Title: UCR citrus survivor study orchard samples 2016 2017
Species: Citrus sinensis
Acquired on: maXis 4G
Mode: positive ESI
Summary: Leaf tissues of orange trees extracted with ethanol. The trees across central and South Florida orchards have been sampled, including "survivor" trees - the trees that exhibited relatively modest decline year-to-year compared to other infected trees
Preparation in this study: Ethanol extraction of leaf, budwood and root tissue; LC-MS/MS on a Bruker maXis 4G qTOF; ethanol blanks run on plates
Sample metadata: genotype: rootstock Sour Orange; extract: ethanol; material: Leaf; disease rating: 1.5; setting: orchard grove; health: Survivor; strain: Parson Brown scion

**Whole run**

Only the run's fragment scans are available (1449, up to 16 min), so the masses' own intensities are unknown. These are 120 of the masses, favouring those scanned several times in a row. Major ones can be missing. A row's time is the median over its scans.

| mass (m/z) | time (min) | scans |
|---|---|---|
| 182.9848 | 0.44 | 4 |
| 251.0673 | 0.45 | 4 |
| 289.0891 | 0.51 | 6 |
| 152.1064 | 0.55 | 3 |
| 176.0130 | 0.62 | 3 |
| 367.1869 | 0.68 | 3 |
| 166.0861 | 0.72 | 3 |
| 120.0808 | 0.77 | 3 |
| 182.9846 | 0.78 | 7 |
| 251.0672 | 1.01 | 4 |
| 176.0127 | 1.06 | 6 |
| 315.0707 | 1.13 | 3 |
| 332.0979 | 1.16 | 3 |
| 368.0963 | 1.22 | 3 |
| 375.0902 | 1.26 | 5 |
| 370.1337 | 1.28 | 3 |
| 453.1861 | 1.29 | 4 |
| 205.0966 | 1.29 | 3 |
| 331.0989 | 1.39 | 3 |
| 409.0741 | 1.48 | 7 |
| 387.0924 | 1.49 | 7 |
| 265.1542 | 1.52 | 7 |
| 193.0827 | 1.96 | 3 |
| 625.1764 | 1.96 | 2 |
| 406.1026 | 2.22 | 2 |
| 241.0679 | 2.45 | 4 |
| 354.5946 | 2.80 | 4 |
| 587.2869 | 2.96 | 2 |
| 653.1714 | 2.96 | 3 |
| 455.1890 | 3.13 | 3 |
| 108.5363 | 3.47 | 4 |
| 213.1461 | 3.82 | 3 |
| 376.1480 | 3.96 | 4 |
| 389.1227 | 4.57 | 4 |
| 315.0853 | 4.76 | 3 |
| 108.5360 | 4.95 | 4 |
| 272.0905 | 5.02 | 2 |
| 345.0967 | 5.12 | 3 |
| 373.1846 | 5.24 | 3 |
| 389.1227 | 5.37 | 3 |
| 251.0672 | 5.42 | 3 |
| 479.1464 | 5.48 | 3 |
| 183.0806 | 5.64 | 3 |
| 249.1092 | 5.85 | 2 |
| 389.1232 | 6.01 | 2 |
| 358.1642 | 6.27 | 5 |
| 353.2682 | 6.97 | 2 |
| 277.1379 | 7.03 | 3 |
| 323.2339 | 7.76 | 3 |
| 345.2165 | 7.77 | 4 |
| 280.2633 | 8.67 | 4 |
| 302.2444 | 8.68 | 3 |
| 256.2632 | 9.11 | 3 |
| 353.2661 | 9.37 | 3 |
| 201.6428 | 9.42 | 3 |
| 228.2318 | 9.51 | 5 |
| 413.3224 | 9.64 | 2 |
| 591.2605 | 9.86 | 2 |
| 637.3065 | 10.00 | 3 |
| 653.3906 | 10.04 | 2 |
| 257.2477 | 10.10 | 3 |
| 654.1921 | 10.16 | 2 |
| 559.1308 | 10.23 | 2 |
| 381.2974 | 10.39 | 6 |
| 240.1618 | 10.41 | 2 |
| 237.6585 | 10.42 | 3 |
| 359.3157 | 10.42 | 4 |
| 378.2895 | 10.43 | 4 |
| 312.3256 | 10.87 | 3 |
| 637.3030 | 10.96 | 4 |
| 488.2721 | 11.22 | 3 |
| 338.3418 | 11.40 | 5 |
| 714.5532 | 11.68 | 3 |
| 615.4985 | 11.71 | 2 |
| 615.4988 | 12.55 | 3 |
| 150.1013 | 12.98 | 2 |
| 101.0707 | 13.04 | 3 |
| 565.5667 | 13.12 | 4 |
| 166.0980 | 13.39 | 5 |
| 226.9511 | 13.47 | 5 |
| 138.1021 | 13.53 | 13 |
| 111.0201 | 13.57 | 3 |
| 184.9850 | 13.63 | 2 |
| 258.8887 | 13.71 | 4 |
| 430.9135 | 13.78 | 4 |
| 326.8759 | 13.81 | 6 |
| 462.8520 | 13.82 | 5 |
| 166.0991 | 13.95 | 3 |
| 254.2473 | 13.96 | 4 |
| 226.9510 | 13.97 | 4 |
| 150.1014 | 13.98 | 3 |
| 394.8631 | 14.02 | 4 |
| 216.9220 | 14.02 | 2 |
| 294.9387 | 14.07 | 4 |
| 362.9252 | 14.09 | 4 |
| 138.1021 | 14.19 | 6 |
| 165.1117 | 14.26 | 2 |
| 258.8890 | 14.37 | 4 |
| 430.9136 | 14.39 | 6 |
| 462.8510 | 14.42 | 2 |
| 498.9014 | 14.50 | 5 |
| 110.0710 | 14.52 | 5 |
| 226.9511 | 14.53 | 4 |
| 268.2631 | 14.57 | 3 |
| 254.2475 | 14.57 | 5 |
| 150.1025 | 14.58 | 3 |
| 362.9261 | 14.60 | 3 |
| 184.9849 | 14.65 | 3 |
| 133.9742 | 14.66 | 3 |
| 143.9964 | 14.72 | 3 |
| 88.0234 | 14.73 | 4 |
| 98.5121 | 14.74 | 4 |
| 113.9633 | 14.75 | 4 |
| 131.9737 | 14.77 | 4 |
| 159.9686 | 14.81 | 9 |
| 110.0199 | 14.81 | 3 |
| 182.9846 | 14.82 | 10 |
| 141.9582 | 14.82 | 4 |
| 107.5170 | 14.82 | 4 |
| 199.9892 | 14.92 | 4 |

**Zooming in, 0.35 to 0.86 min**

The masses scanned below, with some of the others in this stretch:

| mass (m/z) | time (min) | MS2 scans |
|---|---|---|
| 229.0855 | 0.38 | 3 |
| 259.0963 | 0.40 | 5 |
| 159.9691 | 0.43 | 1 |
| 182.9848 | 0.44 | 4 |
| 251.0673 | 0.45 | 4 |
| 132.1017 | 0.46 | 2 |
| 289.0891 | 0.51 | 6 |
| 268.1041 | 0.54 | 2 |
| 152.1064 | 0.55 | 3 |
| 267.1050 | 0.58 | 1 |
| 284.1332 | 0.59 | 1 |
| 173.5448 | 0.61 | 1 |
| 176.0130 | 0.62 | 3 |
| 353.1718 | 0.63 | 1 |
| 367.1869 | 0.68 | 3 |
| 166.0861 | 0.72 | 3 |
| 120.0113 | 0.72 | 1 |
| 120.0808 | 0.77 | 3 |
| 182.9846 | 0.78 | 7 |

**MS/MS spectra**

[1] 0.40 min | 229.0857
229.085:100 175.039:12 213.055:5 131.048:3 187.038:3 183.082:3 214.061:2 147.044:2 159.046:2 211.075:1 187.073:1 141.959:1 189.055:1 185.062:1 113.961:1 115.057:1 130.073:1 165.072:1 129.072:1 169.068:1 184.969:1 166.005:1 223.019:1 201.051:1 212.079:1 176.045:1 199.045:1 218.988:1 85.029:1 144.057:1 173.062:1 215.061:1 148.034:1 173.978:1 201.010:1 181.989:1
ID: C14H13O3+; most likely C14H12O3 as [M+H]+. No structure assigned.
Peak formulas, by exact mass: 85.029 = C4H5O2+; 131.048 = C9H7O+ (C5H6O2 lost); 147.044 = C9H7O2+ (C5H6O lost); 175.039 = C10H7O3+ (C4H6 lost); 183.082 = C13H11O+ (CH2O2 lost); 187.038 = C11H7O3+ (C3H6 lost); 189.055 = C11H9O3+ (C3H4 lost); 211.075 = C14H11O2+ (H2O lost); 213.055 = C13H9O3+ (CH4 lost); 229.085 = C14H13O3+ (precursor)
Candidates for C14H12O3 [M+H]+, with the chance of each: Seselin, CC1(C)C=Cc2c(ccc3ccc(=O)oc23)O1: 0.18; Xanthyletin, CC1(C)C=Cc2cc3ccc(=O)oc3cc2O1: 0.11; none of these: 0.71

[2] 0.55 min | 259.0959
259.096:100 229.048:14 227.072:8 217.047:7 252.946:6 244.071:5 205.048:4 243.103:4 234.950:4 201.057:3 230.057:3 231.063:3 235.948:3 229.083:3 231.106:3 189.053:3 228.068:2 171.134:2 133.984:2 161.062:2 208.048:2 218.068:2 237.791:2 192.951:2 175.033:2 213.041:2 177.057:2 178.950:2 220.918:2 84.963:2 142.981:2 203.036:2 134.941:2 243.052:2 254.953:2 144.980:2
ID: Ion formula C15H15O4+; adduct and structure open.

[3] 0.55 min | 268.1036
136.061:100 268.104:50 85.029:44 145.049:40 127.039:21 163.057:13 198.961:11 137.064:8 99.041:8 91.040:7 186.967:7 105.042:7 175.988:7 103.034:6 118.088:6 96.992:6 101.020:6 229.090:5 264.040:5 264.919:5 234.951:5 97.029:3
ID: Mass differences fit C5H8O4 to 136.061. Low-mass fragments fit 85.029 C4H5O2+.

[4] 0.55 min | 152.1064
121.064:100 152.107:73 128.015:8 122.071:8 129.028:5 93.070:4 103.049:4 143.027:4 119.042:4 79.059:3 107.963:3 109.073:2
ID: Ion formula C9H14NO+; adduct and structure open. This scan alone may not settle the call.
Peak formulas, by exact mass: 93.070 = C7H9+ (C2H5NO lost); 121.064 = C8H9O+ (CH5N lost); 152.107 = C9H14NO+ (precursor)

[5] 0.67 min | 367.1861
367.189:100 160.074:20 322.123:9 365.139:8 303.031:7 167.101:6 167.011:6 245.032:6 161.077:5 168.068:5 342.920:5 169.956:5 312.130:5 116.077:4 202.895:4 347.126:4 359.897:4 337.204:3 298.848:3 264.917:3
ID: Ion formula C18H27N2O6+; adduct and structure open. This scan alone may not settle the call.

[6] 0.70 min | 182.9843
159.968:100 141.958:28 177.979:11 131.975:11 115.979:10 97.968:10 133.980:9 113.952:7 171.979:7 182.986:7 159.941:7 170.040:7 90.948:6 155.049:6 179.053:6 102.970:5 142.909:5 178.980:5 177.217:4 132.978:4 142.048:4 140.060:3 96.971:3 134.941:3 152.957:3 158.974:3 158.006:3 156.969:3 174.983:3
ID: Likely inorganic or metal-containing ion.

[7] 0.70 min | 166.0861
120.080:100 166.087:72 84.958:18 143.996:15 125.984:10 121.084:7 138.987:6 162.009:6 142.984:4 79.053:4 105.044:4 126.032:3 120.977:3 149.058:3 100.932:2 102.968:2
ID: Likely Phenylalanine, NC(Cc1ccccc1)C(=O)O (C9H11NO2, [M+H]+). This scan alone may not settle the call.
Peak formulas, by exact mass: 120.080 = C8H10N+ phenylalanine immonium; 166.087 = C9H12NO2+ (precursor)
Candidates for C9H11NO2 [M+H]+, with the chance of each: Phenylalanine, NC(Cc1ccccc1)C(=O)O: 0.81; none of these: 0.19

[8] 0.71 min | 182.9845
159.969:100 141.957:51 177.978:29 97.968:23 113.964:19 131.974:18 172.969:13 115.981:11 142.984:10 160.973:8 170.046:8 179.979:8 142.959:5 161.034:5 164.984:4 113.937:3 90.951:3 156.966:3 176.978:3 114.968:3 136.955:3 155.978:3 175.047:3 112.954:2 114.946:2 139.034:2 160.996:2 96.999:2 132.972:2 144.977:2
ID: Likely inorganic or metal-containing ion.

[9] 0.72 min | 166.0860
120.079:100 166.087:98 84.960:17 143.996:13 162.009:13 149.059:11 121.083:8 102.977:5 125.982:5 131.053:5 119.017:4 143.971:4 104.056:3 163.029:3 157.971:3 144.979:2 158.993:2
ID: Phenylalanine, NC(Cc1ccccc1)C(=O)O; C9H11NO2, [M+H]+. No standard was run. Class: Carboxylic acids and derivatives. This scan alone may not settle the call.
Peak formulas, by exact mass: 120.079 = C8H10N+ phenylalanine immonium; 149.059 = C9H9O2+ (NH3 lost); 166.087 = C9H12NO2+ (precursor)
Candidates for C9H11NO2 [M+H]+, with the chance of each: Phenylalanine, NC(Cc1ccccc1)C(=O)O: 0.91; none of these: 0.09

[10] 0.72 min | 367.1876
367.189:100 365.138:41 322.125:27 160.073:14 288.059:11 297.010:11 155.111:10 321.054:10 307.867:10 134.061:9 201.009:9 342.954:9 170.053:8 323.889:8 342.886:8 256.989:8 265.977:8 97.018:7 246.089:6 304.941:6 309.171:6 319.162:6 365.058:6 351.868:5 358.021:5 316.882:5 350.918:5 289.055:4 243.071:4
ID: Ion formula C18H27N2O6+; adduct and structure open. This scan alone may not settle the call.

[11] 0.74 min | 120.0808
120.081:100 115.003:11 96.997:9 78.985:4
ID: Ion formula probably C8H10N+. This scan alone may not settle the call.

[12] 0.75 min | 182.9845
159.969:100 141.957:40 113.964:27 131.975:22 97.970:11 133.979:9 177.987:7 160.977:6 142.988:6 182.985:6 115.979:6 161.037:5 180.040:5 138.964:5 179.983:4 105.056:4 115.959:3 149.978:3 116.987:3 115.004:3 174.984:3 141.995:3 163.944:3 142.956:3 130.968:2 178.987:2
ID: Likely inorganic or metal-containing ion.

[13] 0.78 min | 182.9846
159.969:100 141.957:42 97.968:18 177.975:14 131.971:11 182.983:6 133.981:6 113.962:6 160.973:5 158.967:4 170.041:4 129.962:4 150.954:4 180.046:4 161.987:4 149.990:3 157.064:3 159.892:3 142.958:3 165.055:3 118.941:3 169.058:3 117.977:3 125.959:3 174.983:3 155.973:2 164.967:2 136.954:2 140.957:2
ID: Likely inorganic or metal-containing ion.

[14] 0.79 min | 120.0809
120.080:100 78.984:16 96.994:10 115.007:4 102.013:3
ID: Ion formula C8H10N+; adduct and structure open. This scan alone may not settle the call.

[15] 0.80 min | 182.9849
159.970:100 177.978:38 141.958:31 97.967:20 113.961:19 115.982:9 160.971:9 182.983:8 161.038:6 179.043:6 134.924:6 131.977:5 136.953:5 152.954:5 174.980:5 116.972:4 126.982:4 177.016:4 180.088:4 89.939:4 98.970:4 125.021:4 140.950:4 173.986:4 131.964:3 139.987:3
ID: Likely inorganic or metal-containing ion.

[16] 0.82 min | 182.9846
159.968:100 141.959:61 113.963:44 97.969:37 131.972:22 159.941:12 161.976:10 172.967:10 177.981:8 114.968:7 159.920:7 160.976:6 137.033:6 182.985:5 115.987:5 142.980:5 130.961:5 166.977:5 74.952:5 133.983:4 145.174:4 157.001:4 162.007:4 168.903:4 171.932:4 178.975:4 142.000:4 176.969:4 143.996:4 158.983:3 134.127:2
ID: Likely inorganic or metal-containing ion.

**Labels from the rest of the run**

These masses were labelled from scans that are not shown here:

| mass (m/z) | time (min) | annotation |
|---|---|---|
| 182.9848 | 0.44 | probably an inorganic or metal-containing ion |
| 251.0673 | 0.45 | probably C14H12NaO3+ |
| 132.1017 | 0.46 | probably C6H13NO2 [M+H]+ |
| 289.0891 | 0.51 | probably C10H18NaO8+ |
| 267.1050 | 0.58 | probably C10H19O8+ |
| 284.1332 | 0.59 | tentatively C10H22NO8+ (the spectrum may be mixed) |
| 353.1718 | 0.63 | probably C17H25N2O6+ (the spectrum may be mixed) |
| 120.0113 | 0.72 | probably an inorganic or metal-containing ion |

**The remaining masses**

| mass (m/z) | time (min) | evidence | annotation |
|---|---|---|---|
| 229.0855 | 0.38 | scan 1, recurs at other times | probably C14H12O3 [M+H]+ (perhaps background, or a peak's tail) |
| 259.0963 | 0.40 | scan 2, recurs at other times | probably C15H15O4+ (perhaps background, or a peak's tail) |
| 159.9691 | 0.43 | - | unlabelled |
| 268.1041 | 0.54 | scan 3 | unlabelled |
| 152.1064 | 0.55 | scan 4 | probably C9H14NO+ |
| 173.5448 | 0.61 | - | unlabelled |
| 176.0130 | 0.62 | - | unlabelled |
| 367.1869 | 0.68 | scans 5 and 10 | probably C18H27N2O6+ |
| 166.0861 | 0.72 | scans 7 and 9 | likely Phenylalanine, C9H11NO2 [M+H]+ |
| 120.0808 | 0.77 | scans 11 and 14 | tentatively C8H10N+ |
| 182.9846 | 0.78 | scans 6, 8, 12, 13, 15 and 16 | probably an inorganic or metal-containing ion |